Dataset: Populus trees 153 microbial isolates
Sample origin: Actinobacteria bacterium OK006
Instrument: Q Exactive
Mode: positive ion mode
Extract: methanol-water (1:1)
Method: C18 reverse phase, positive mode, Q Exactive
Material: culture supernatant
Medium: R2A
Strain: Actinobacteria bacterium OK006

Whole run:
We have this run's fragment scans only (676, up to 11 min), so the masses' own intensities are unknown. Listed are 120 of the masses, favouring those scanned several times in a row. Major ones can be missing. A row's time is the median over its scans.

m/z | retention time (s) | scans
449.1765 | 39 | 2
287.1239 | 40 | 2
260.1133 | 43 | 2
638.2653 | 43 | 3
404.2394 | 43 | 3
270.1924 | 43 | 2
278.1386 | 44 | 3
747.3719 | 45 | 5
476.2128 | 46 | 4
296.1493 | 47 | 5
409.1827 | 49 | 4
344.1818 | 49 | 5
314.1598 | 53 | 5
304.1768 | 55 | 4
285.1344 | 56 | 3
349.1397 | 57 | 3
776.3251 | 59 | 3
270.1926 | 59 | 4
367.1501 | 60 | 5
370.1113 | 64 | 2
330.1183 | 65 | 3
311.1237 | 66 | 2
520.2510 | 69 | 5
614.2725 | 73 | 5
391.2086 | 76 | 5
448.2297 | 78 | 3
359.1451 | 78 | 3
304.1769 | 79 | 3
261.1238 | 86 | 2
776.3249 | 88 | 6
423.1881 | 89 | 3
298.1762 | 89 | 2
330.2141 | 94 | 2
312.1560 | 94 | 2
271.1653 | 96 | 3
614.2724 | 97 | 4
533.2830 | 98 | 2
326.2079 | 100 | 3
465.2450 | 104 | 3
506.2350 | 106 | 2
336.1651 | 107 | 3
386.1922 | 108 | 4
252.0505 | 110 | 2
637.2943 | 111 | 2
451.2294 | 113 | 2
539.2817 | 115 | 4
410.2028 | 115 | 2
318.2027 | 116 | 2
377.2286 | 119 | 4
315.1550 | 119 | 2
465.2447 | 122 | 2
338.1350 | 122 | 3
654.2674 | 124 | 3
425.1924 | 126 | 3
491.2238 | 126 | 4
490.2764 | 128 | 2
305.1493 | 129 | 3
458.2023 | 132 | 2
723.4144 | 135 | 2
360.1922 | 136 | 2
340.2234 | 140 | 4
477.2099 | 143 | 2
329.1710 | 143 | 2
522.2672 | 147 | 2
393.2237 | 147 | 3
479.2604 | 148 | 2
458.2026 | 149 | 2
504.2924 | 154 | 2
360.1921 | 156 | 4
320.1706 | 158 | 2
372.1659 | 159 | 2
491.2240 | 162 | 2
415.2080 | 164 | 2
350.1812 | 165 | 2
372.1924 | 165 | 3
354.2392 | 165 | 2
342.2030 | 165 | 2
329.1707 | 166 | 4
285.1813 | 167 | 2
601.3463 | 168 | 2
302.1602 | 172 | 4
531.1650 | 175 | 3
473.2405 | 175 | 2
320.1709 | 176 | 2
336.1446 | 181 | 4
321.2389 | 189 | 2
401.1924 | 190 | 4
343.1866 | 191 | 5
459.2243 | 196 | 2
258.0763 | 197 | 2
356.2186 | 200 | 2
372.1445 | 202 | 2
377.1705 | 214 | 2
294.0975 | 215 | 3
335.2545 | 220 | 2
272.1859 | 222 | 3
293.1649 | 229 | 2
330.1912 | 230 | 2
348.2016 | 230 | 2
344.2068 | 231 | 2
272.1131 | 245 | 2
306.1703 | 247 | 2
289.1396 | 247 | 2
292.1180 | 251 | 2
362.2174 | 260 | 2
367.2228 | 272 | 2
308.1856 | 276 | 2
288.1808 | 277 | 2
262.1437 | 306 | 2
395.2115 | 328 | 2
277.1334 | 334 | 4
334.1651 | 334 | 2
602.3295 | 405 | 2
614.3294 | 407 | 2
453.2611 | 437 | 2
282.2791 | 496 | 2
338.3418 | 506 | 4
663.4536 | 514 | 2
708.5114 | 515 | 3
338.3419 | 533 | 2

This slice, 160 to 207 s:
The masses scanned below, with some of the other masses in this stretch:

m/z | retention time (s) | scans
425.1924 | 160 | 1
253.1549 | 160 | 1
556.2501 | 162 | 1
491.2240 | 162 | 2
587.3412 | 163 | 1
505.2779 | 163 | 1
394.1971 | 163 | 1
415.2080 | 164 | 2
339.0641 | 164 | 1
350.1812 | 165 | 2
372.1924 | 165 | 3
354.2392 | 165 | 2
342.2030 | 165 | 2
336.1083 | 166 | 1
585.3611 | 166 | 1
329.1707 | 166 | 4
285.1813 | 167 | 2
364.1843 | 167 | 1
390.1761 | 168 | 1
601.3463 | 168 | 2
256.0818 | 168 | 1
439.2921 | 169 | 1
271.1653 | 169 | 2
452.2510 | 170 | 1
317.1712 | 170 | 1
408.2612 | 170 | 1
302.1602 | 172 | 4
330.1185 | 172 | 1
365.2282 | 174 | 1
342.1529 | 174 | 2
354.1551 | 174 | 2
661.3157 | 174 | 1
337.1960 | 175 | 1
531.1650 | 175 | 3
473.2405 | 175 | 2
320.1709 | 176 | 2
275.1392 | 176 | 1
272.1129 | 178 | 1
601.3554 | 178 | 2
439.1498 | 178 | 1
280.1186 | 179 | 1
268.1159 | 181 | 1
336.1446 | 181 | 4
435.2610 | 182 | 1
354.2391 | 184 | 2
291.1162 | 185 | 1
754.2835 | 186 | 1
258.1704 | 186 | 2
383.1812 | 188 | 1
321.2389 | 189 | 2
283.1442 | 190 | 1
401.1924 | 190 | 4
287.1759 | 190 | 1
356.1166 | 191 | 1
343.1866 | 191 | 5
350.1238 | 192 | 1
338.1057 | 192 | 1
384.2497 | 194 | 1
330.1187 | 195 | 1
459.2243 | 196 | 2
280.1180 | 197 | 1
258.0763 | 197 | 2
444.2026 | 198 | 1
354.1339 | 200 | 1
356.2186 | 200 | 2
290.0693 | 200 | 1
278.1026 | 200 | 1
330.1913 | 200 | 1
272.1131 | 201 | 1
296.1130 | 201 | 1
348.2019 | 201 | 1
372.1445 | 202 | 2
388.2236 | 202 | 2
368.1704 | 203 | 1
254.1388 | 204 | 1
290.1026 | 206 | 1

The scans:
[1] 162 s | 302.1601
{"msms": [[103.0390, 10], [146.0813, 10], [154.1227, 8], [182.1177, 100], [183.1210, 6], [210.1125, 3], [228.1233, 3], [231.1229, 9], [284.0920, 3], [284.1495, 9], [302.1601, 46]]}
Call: Ion formula C14H24NO6+; adduct and structure open. Confidence 0.98.
Fragment ions: 103.0390 C4H7O3+; 146.0813 C6H12NO3+; 154.1227 C9H16NO+; 182.1177 C10H16NO2+; 231.1229 C11H19O5+ (loss of C3H5NO); 284.1495 C14H22NO5+ (loss of H2O); 302.1601 C14H24NO6+ (precursor)

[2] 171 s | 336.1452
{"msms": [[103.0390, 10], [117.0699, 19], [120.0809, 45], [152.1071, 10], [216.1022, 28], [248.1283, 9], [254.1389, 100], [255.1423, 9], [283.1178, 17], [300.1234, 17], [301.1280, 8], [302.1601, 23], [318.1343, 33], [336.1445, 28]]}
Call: Ion formula probably C17H22NO6+. A better scan would help confirm this. Confidence 0.82.
Fragment ions: 103.0390 C4H7O3+; 117.0699 C9H9+; 120.0809 C8H10N+; 152.1071 C9H14NO+; 216.1022 C13H14NO2+; 248.1283 C14H18NO3+ (loss of C3H4O3); 254.1389 C13H20NO4+ (loss of C4H2O2); 283.1178 C14H19O6+ (loss of C3H3N); 300.1234 C17H18NO4+ (loss of 2 H2O); 318.1343 C17H20NO5+ (loss of H2O); 336.1445 C17H22NO6+ (precursor)

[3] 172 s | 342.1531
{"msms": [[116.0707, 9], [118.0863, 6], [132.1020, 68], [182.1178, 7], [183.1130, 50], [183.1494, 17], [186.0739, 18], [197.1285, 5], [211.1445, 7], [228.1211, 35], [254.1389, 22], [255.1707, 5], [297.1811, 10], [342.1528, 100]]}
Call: Ion C14H25NNaO7+, likely [M+Na]+ of C14H25NO7; structure open. Confidence 0.90. Class: Carboxylic acids and derivatives. This ion alone may not settle the call.
Fragment ions: 116.0707 C5H10NO2+; 118.0863 C5H12NO2+; 132.1020 C6H14NO2+; 182.1178 C10H16NO2+; 186.0739 C6H13NNaO4+; 228.1211 C9H19NNaO4+; 254.1389 C13H20NO4+; 342.1528 C14H25NNaO7+ (precursor)

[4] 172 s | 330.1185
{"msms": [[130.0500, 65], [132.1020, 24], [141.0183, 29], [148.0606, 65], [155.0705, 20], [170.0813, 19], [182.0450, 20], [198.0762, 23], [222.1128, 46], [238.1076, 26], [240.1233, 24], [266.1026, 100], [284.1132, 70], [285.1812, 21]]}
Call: Ion C14H20NO8+, likely [M+H]+ of C14H19NO8; structure open. Confidence 0.98. Class: Carboxylic acids and derivatives.
Fragment ions: 130.0500 C5H8NO3+; 132.1020 C6H14NO2+; 141.0183 C6H5O4+; 148.0606 C5H10NO4+; 155.0705 C8H11O3+; 170.0813 C8H12NO3+; 182.0450 C8H8NO4+; 198.0762 C9H12NO4+; 222.1128 C12H16NO3+; 238.1076 C12H16NO4+ (loss of C2H4O4); 240.1233 C12H18NO4+ (loss of C2H2O4); 266.1026 C13H16NO5+ (loss of CH2O2 + H2O); 284.1132 C13H18NO6+ (loss of CH2O2)

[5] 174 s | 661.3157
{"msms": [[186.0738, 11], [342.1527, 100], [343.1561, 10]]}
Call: Elutes with scan 3, and the two masses fit one molecule, C14H25NO7, as [M+Na]+ there and [2M+Na]+ here. The ion is then C28H50N2NaO14+.
Fragment ions: 186.0738 C6H13NNaO4+; 342.1527 C14H25NNaO7+

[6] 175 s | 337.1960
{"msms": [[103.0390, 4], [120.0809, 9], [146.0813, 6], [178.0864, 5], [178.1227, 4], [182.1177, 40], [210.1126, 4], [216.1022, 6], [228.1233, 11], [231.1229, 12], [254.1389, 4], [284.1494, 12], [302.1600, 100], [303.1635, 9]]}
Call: Ion C14H29N2O7+, likely [M+NH4]+ of C14H25NO7; structure open. Confidence 0.98. Class: Carboxylic acids and derivatives.
Fragment ions: 120.0809 C8H10N+; 146.0813 C6H12NO3+; 178.0864 C10H12NO2+; 182.1177 C10H16NO2+; 228.1233 C11H18NO4+; 231.1229 C11H19O5+; 254.1389 C13H20NO4+; 284.1494 C14H22NO5+ (loss of 2 H2O + NH3); 302.1600 C14H24NO6+ (loss of H2O + NH3)

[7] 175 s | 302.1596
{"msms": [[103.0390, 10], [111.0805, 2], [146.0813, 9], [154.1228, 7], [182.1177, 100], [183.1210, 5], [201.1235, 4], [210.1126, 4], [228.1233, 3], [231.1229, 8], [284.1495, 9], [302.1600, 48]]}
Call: Ion formula C14H24NO6+; adduct and structure open. Confidence 0.98.
Fragment ions: 103.0390 C4H7O3+; 146.0813 C6H12NO3+; 154.1228 C9H16NO+; 182.1177 C10H16NO2+; 231.1229 C11H19O5+ (loss of C3H5NO); 284.1495 C14H22NO5+ (loss of H2O); 302.1600 C14H24NO6+ (precursor)

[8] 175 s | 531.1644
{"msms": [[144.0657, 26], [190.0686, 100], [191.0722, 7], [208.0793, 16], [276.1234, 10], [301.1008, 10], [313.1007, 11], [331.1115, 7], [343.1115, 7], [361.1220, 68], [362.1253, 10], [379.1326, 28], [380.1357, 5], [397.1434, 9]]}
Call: Small ions: 144.0657 C6H10NO3+. Formula candidates: C22H31N2O11S+, score 0.26. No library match.

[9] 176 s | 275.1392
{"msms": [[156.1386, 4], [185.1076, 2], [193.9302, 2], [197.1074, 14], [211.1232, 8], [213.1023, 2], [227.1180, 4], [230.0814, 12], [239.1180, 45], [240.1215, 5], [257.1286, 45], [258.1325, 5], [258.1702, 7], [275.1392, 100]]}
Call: Ion C15H19N2O3+, likely [M+H]+ of C15H18N2O3; structure open. Confidence 0.84.
Fragment ions: 185.1076 C12H13N2+ (loss of C3H6O3); 197.1074 C13H13N2+ (loss of C2H6O3); 211.1232 C14H15N2+ (loss of CH2O2 + H2O); 213.1023 C13H13N2O+ (loss of C2H6O2); 227.1180 C14H15N2O+ (loss of CH4O2); 230.0814 C13H12NO3+ (loss of C2H7N); 239.1180 C15H15N2O+ (loss of 2 H2O); 257.1286 C15H17N2O2+ (loss of H2O); 275.1392 C15H19N2O3+ (precursor)

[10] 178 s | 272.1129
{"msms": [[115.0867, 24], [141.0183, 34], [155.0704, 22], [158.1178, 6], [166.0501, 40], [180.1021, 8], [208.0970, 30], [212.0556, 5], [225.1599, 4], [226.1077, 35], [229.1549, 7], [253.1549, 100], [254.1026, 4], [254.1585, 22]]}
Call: Ion C12H18NO6+, likely [M+H]+ of C12H17NO6; structure open. Confidence 0.88. Class: Carboxylic acids and derivatives.
Fragment ions: 141.0183 C6H5O4+; 155.0704 C8H11O3+; 158.1178 C8H16NO2+; 166.0501 C8H8NO3+; 180.1021 C10H14NO2+ (loss of C2H4O4); 208.0970 C11H14NO3+ (loss of CH2O2 + H2O); 212.0556 C9H10NO5+ (loss of C3H8O); 226.1077 C11H16NO4+ (loss of CH2O2); 254.1026 C12H16NO5+ (loss of H2O)

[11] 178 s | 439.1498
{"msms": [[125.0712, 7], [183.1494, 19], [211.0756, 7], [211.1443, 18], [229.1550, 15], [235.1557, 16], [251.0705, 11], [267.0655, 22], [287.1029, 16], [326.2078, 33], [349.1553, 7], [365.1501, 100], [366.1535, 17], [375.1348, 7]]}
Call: Ion C23H23N2O7+, likely [M+H]+ of C23H22N2O7; structure open. Confidence 0.93.
Fragment ions: 125.0712 C6H9N2O+; 211.0756 C14H11O2+; 251.0705 C16H11O3+; 267.0655 C16H11O4+; 287.1029 C15H15N2O4+; 349.1553 C21H21N2O3+ (loss of C2H2O4); 365.1501 C21H21N2O4+ (loss of C2H2O3); 375.1348 C22H19N2O4+ (loss of CH2O2 + H2O)

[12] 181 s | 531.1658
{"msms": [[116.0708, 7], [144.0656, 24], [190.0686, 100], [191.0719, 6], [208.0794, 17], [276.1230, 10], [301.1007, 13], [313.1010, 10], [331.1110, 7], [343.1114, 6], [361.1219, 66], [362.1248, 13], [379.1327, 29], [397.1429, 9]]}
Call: Small ions: 144.0656 C6H10NO3+, 116.0708 C5H10NO2+. No formula scored well. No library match.

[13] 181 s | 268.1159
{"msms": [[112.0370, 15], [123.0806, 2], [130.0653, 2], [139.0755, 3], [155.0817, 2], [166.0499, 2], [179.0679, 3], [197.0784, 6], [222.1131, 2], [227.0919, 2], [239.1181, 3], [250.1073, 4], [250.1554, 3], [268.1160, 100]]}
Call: Ion C11H19NNaO5+, likely [M+Na]+ of C11H19NO5; structure open. Confidence 0.97. Class: Carboxylic acids and derivatives.
Fragment ions: 112.0370 C3H7NNaO2+; 123.0806 C8H11O+; 130.0653 C9H8N+; 139.0755 C8H11O2+; 166.0499 C8H8NO3+; 179.0679 C8H12NaO3+ (loss of C3H7NO2); 197.0784 C8H14NaO4+ (loss of C3H5NO); 227.0919 C11H15O5+; 268.1160 C11H19NNaO5+ (precursor)

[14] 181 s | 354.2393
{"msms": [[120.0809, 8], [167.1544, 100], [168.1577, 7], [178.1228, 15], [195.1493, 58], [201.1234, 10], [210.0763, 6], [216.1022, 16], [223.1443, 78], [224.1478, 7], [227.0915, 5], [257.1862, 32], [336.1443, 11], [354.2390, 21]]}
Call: Ion C18H32N3O4+, likely [M+H]+ of C18H31N3O4; structure open. Confidence 0.84.
Fragment ions: 120.0809 C8H10N+; 167.1544 C10H19N2+; 178.1228 C11H16NO+; 195.1493 C11H19N2O+; 201.1234 C9H17N2O3+; 210.0763 C10H12NO4+; 223.1443 C12H19N2O2+; 257.1862 C13H25N2O3+ (loss of C5H7NO); 354.2390 C18H32N3O4+ (precursor)

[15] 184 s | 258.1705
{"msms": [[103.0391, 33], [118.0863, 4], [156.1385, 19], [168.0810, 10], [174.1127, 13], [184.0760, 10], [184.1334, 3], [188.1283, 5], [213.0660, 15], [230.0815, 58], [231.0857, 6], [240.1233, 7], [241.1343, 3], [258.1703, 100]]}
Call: Small ions: 174.1127 C8H16NO3+, 156.1385 C9H18NO+, 118.0863 C5H12NO2+, 103.0391 C4H7O3+. No formula scored well. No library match.

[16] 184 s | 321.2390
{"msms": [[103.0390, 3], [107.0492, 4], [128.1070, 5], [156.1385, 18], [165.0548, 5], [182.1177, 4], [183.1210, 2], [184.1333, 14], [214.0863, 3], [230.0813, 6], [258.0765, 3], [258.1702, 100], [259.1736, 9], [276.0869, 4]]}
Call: Small ions: 156.1385 C9H18NO+. Formula candidates: C15H33N2O5+, score 0.15. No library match.

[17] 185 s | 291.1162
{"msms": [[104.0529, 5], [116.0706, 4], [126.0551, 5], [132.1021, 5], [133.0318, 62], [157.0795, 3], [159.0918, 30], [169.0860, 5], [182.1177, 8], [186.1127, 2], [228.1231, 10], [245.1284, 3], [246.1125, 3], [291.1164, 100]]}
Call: Ion formula probably C15H19N2O2S+. Confidence 0.59.
Fragment ions: 104.0529 C4H10NS+; 116.0706 C5H10NO2+; 126.0551 C6H8NO2+; 132.1021 C6H14NO2+; 133.0318 C5H9O2S+; 157.0795 C7H13N2S+; 159.0918 C10H11N2+; 182.1177 C10H16NO2+; 245.1284 C14H17N2O2+ (loss of CH2S); 291.1164 C15H19N2O2S+ (precursor)

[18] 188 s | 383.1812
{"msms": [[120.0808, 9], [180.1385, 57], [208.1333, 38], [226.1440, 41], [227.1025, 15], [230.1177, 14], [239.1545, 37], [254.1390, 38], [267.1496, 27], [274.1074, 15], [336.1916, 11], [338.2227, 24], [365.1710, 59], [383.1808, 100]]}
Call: Ion formula probably C18H27N2O7+. Confidence 0.90.
Fragment ions: 120.0808 C8H10N+; 180.1385 C11H18NO+; 208.1333 C12H18NO2+; 226.1440 C12H20NO3+; 227.1025 C10H15N2O4+; 230.1177 C14H16NO2+; 239.1545 C16H19N2+; 254.1390 C13H20NO4+; 267.1496 C17H19N2O+; 274.1074 C15H16NO4+; 365.1710 C18H25N2O6+ (loss of H2O); 383.1808 C18H27N2O7+ (precursor)

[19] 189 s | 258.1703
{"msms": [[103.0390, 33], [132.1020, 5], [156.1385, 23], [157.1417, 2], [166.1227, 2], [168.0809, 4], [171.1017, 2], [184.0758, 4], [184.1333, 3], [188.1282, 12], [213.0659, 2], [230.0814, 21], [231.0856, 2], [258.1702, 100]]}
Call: Ion formula probably C13H24NO4+. This ion alone may not settle the call. Confidence 0.65.
Fragment ions: 103.0390 C4H7O3+; 132.1020 C6H14NO2+; 156.1385 C9H18NO+; 166.1227 C10H16NO+ (loss of C3H8O3); 171.1017 C9H15O3+ (loss of C4H9NO); 184.1333 C10H18NO2+ (loss of C3H6O2); 188.1282 C9H18NO3+ (loss of C4H6O); 258.1702 C13H24NO4+ (precursor)

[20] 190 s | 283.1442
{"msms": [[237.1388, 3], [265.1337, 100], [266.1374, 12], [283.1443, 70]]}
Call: Ion C17H19N2O2+, likely [M+H]+ of C17H18N2O2; structure open. Confidence 0.90.
Candidates for C17H18N2O2 [M+H]+, with the chance of each: Cc1ccc2c(=O)[nH]c(-c3ccc(C(C)(C)O)cc3)cn12 (0.09); O=C(O)CCCCCc1nccc2c1[nH]c1ccccc12 (in silico) (0.04); other (0.87)
Fragment ions: 265.1337 C17H17N2O+ (loss of H2O); 283.1443 C17H19N2O2+ (precursor)

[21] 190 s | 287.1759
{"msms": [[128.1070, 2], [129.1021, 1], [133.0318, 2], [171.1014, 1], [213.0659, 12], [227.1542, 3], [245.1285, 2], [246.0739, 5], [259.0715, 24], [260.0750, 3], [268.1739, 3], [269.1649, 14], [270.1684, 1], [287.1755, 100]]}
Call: Ion formula probably C17H23N2O2+. A better scan would help confirm this.

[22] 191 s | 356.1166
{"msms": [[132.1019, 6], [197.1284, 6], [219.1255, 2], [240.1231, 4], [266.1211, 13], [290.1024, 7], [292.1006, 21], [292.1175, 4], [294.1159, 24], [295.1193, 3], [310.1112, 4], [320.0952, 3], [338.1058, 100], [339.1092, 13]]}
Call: Ion C16H22NO6S+, likely [M+H]+ of C16H21NO6S; structure open. Confidence 0.94. Class: Carboxylic acids and derivatives.
Fragment ions: 132.1019 C6H14NO2+; 240.1231 C12H18NO4+; 266.1211 C14H20NO2S+ (loss of C2H2O4); 290.1024 C15H16NO5+; 292.1006 C15H18NO3S+ (loss of CH2O2 + H2O); 294.1159 C15H20NO3S+ (loss of CH2O3); 310.1112 C15H20NO4S+ (loss of CH2O2); 338.1058 C16H20NO5S+ (loss of H2O)

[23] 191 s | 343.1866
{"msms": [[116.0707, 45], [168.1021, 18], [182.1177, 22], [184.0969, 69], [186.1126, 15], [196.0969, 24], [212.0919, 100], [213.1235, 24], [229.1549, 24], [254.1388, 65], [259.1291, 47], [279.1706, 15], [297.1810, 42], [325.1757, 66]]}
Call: Ion C16H27N2O6+, likely [M+H]+ of C16H26N2O6; structure open. A better scan would help confirm this. Confidence 0.87.
Fragment ions: 116.0707 C5H10NO2+; 168.1021 C9H14NO2+; 182.1177 C10H16NO2+; 184.0969 C9H14NO3+; 186.1126 C9H16NO3+; 196.0969 C10H14NO3+; 212.0919 C10H14NO4+; 213.1235 C10H17N2O3+; 229.1549 C11H21N2O3+; 254.1388 C13H20NO4+ (loss of C3H7NO2); 259.1291 C11H19N2O5+ (loss of C5H8O); 279.1706 C15H23N2O3+ (loss of CH2O2 + H2O); 297.1810 C15H25N2O4+ (loss of CH2O2); 325.1757 C16H25N2O5+ (loss of H2O)

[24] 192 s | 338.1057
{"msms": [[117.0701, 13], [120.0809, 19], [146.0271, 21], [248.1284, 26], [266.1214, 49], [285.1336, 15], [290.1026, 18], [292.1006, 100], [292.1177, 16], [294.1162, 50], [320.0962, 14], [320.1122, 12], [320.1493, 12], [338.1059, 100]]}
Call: Appears at about the same time as scan 22, and the two masses fit one molecule, C16H21NO6S, as [M+H]+ there and [M+H-H2O]+ here. That would make the ion C16H20NO5S+.
Fragment ions: 117.0701 C9H9+; 120.0809 C8H10N+; 146.0271 C5H8NO2S+; 248.1284 C14H18NO3+ (loss of C2H2O2S); 266.1214 C14H20NO2S+ (loss of C2O3); 290.1026 C15H16NO5+ (loss of CH4S); 292.1006 C15H18NO3S+ (loss of CH2O2); 292.1177 C15H18NO5+ (loss of CH2S); 294.1162 C15H20NO3S+ (loss of CO2); 320.0962 C16H18NO4S+ (loss of H2O); 338.1059 C16H20NO5S+ (precursor)

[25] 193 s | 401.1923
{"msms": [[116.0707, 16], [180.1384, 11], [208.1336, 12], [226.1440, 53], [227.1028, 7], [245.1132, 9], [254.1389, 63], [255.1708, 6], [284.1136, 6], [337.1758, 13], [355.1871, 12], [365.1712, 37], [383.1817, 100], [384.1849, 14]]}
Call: Ion C18H29N2O8+, likely [M+H]+ of C18H28N2O8; structure open. Confidence 0.96. Class: Carboxylic acids and derivatives.
Fragment ions: 116.0707 C5H10NO2+; 180.1384 C11H18NO+; 208.1336 C12H18NO2+; 226.1440 C12H20NO3+; 227.1028 C10H15N2O4+; 245.1132 C10H17N2O5+; 254.1389 C13H20NO4+; 255.1708 C13H23N2O3+; 284.1136 C13H18NO6+; 337.1758 C17H25N2O5+ (loss of CH2O2 + H2O); 355.1871 C17H27N2O6+ (loss of CH2O2); 365.1712 C18H25N2O6+ (loss of 2 H2O); 383.1817 C18H27N2O7+ (loss of H2O)

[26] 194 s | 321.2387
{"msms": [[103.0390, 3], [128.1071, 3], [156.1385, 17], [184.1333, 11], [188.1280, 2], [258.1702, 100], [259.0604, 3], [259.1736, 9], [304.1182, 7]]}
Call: Small ions: 156.1385 C9H18NO+. Formula candidates: C15H33N2O5+, score 0.46. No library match.

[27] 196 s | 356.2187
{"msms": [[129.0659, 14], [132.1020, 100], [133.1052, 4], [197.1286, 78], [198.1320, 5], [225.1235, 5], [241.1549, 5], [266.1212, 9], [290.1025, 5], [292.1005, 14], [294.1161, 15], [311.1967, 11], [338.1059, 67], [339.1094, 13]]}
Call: Ion C17H30N3O5+, likely [M+H]+ of C17H29N3O5; structure open. Confidence 0.86.
Fragment ions: 129.0659 C5H9N2O2+; 132.1020 C6H14NO2+; 197.1286 C10H17N2O2+; 225.1235 C11H17N2O3+; 241.1549 C12H21N2O3+; 311.1967 C16H27N2O4+ (loss of CH3NO)

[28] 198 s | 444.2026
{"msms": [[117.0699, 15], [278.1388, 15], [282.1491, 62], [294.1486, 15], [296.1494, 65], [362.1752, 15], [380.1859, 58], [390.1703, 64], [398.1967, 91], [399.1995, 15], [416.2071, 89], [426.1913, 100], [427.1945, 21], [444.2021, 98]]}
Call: Ion formula probably C24H30NO7+. Confidence 0.85.
Fragment ions: 117.0699 C9H9+; 278.1388 C15H20NO4+; 282.1491 C18H20NO2+; 294.1486 C19H20NO2+; 296.1494 C15H22NO5+; 362.1752 C23H24NO3+; 380.1859 C23H26NO4+ (loss of CH2O2 + H2O); 390.1703 C24H24NO4+ (loss of 3 H2O); 398.1967 C23H28NO5+ (loss of CH2O2); 416.2071 C23H30NO6+ (loss of CO); 426.1913 C24H28NO6+ (loss of H2O); 444.2021 C24H30NO7+ (precursor)

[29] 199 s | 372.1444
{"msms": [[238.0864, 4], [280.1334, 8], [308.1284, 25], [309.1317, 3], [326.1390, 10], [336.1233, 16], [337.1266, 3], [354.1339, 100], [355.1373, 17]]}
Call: Ion C20H22NO6+, likely [M+H]+ of C20H21NO6; structure open. Confidence 0.97.
Fragment ions: 238.0864 C15H12NO2+; 280.1334 C18H18NO2+ (loss of C2H4O4); 308.1284 C19H18NO3+ (loss of CH2O2 + H2O); 326.1390 C19H20NO4+ (loss of CH2O2); 336.1233 C20H18NO4+ (loss of 2 H2O); 354.1339 C20H20NO5+ (loss of H2O)

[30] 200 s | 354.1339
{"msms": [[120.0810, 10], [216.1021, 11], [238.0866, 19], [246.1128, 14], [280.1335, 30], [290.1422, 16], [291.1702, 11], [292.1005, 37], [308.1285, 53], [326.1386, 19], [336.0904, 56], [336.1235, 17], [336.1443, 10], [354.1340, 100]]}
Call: Ion formula probably C20H20NO5+. Confidence 0.82.
Fragment ions: 120.0810 C8H10N+; 216.1021 C13H14NO2+; 238.0866 C15H12NO2+; 246.1128 C14H16NO3+; 280.1335 C18H18NO2+ (loss of C2H2O3); 308.1285 C19H18NO3+ (loss of CH2O2); 326.1386 C19H20NO4+ (loss of CO); 336.1235 C20H18NO4+ (loss of H2O); 354.1340 C20H20NO5+ (precursor)

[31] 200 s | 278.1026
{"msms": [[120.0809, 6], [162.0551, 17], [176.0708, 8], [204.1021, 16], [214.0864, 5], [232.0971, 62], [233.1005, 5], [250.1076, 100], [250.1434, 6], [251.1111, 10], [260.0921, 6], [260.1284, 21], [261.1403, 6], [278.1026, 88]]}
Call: Ion formula C14H16NO5+; adduct and structure open. Confidence 0.99. Class: Carboxylic acids and derivatives.
Fragment ions: 120.0809 C8H10N+; 162.0551 C9H8NO2+; 176.0708 C10H10NO2+; 204.1021 C12H14NO2+ (loss of C2H2O3); 214.0864 C13H12NO2+ (loss of CH2O2 + H2O); 232.0971 C13H14NO3+ (loss of CH2O2); 250.1076 C13H16NO4+ (loss of CO); 260.0921 C14H14NO4+ (loss of H2O); 278.1026 C14H16NO5+ (precursor)

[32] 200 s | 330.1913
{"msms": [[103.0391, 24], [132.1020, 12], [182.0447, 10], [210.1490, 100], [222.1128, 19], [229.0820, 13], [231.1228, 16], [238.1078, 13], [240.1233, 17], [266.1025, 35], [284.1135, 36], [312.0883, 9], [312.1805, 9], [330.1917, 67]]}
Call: Ion formula C16H28NO6+; adduct and structure open. Confidence 0.99.
Fragment ions: 103.0391 C4H7O3+; 132.1020 C6H14NO2+; 210.1490 C12H20NO2+; 231.1228 C11H19O5+ (loss of C5H9NO); 240.1233 C12H18NO4+ (loss of C4H10O2); 312.1805 C16H26NO5+ (loss of H2O); 330.1917 C16H28NO6+ (precursor)

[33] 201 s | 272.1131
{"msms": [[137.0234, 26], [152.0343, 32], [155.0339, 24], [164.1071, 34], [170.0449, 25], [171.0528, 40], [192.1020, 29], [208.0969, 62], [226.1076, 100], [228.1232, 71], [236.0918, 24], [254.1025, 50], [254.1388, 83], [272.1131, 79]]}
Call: Ion C12H18NO6+, likely [M+H]+ of C12H17NO6; structure open. Confidence 0.86.
Fragment ions: 137.0234 C7H5O3+; 152.0343 C7H6NO3+; 155.0339 C7H7O4+; 164.1071 C10H14NO+; 170.0449 C7H8NO4+; 171.0528 C7H9NO4+•; 192.1020 C11H14NO2+ (loss of CH4O4); 208.0969 C11H14NO3+ (loss of CH2O2 + H2O); 226.1076 C11H16NO4+ (loss of CH2O2); 228.1232 C11H18NO4+ (loss of CO2); 236.0918 C12H14NO4+ (loss of 2 H2O); 254.1025 C12H16NO5+ (loss of H2O); 272.1131 C12H18NO6+ (precursor)

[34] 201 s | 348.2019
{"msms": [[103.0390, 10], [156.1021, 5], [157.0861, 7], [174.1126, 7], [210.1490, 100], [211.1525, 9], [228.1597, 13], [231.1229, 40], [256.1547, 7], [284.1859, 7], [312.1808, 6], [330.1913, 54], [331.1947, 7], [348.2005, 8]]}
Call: Ion C16H30NO7+, likely [M+H]+ of C16H29NO7; structure open. Confidence 0.99.
Fragment ions: 103.0390 C4H7O3+; 156.1021 C8H14NO2+; 157.0861 C8H13O3+; 174.1126 C8H16NO3+; 210.1490 C12H20NO2+; 228.1597 C12H22NO3+; 231.1229 C11H19O5+; 256.1547 C13H22NO4+ (loss of C3H8O3); 284.1859 C15H26NO4+ (loss of CH2O2 + H2O); 312.1808 C16H26NO5+ (loss of 2 H2O); 330.1913 C16H28NO6+ (loss of H2O); 348.2005 C16H30NO7+ (precursor)

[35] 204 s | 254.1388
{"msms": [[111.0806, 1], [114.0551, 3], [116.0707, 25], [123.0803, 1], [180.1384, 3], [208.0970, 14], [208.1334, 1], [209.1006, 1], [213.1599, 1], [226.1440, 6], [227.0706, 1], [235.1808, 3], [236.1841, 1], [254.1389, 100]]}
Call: Ion formula probably C13H20NO4+. Confidence 0.87. Class: Carboxylic acids and derivatives.
Fragment ions: 114.0551 C5H8NO2+; 116.0707 C5H10NO2+; 180.1384 C11H18NO+ (loss of C2H2O3); 208.0970 C11H14NO3+ (loss of C2H6O); 208.1334 C12H18NO2+ (loss of CH2O2); 226.1440 C12H20NO3+ (loss of CO); 254.1389 C13H20NO4+ (precursor)

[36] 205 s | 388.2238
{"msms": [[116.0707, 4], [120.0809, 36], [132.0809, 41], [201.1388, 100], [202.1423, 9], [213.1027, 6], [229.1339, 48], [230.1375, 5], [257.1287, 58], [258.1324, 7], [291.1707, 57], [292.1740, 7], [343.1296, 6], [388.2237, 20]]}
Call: Ion C21H30N3O4+, likely [M+H]+ of C21H29N3O4; structure open. Confidence 0.86. Class: Carboxylic acids and derivatives.
Fragment ions: 116.0707 C5H10NO2+; 120.0809 C8H10N+; 132.0809 C9H10N+; 201.1388 C13H17N2+; 213.1027 C13H13N2O+; 229.1339 C14H17N2O+; 257.1287 C15H17N2O2+; 291.1707 C16H23N2O3+ (loss of C5H7NO); 388.2237 C21H30N3O4+ (precursor)

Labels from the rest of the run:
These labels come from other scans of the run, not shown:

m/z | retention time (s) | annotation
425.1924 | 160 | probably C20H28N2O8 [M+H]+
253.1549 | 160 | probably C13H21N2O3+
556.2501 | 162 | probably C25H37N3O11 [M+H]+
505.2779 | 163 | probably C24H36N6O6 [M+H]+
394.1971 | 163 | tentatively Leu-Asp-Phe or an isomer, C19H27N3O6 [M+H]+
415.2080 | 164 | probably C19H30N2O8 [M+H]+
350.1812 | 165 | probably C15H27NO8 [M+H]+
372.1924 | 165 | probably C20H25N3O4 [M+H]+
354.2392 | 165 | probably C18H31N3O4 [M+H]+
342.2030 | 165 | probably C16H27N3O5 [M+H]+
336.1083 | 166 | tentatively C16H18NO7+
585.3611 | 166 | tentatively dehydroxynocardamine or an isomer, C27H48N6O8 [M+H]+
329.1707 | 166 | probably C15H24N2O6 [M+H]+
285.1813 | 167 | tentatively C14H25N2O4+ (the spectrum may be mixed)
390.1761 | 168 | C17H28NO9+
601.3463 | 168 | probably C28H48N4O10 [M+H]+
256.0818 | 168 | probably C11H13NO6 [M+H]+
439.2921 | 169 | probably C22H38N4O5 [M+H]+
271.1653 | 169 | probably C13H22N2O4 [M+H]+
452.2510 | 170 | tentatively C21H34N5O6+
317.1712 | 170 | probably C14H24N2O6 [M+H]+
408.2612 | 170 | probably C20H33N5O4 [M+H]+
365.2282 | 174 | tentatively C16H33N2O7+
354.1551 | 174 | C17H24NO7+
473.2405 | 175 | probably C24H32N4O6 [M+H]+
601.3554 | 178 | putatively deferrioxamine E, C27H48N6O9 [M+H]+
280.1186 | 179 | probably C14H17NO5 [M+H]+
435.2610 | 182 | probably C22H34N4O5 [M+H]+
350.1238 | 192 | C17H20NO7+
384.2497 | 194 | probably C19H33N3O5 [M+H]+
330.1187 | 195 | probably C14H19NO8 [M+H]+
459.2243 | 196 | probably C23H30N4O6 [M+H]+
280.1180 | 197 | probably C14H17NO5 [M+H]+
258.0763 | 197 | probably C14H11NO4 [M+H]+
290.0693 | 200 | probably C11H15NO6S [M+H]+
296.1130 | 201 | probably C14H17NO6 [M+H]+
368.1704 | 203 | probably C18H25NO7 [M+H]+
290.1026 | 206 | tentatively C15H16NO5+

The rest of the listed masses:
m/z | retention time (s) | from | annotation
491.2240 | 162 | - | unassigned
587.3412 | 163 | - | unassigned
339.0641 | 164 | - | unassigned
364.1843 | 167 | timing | probably [M+Na]+ of the molecule that gives 342.2030 (C16H27N3O5)
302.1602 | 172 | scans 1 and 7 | C14H24NO6+
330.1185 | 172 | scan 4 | probably C14H19NO8 [M+H]+
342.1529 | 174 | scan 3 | probably C14H25NO7 [M+Na]+
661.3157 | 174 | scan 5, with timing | probably [2M+Na]+ of the molecule that gives 337.1960 (C14H25NO7)
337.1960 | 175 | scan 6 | probably C14H25NO7 [M+NH4]+
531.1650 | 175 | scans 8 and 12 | unassigned
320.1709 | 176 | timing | probably [M+H]+ of the molecule that gives 342.1529 (C14H25NO7)
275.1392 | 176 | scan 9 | probably C15H18N2O3 [M+H]+
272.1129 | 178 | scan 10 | probably C12H17NO6 [M+H]+
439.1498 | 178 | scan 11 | probably C23H22N2O7 [M+H]+
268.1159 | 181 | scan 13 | probably C11H19NO5 [M+Na]+
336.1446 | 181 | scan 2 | tentatively C17H22NO6+
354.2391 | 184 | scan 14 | probably C18H31N3O4 [M+H]+
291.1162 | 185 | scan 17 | tentatively C15H19N2O2S+
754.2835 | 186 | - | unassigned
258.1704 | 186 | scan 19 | tentatively C13H24NO4+
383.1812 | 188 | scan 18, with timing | probably [M+H-H2O]+ of the molecule that gives 401.1924 (C18H28N2O8)
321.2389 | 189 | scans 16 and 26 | unassigned
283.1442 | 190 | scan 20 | probably C17H18N2O2 [M+H]+
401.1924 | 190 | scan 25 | probably C18H28N2O8 [M+H]+
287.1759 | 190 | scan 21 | tentatively C17H23N2O2+
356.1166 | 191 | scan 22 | probably C16H21NO6S [M+H]+
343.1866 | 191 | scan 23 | probably C16H26N2O6 [M+H]+
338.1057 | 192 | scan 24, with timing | probably [M+H-H2O]+ of the molecule that gives 356.1166 (C16H21NO6S)
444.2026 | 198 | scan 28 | tentatively C24H30NO7+
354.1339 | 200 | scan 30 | tentatively C20H20NO5+
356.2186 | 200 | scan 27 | probably C17H29N3O5 [M+H]+
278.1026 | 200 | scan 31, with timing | probably [M+H-H2O]+ of the molecule that gives 296.1130 (C14H17NO6)
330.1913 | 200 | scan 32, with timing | probably [M+H-H2O]+ of the molecule that gives 348.2019 (C16H29NO7)
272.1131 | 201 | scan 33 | probably C12H17NO6 [M+H]+
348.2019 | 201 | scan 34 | probably C16H29NO7 [M+H]+
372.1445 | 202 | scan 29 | probably C20H21NO6 [M+H]+
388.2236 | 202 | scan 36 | probably C21H29N3O4 [M+H]+
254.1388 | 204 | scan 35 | tentatively C13H20NO4+

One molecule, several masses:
- At 165 s, 2 masses probably come from one molecule, C16H27N3O5: 342.2030 [M+H]+ and 364.1843 [M+Na]+.
- At 174 s, 2 masses probably come from one molecule, C14H25NO7: 342.1529 [M+Na]+ and 320.1709 [M+H]+.
- At 175 s, 2 masses probably come from one molecule, C14H25NO7: 337.1960 [M+NH4]+ and 661.3157 [2M+Na]+.
- At 190 s, 2 masses probably come from one molecule, C18H28N2O8: 401.1924 [M+H]+ and 383.1812 [M+H-H2O]+.
- At 191 s, 2 masses probably come from one molecule, C16H21NO6S: 356.1166 [M+H]+ and 338.1057 [M+H-H2O]+.
- At 201 s, 2 masses probably come from one molecule, C14H17NO6: 296.1130 [M+H]+ and 278.1026 [M+H-H2O]+.
- At 201 s, 2 masses probably come from one molecule, C16H29NO7: 348.2019 [M+H]+ and 330.1913 [M+H-H2O]+.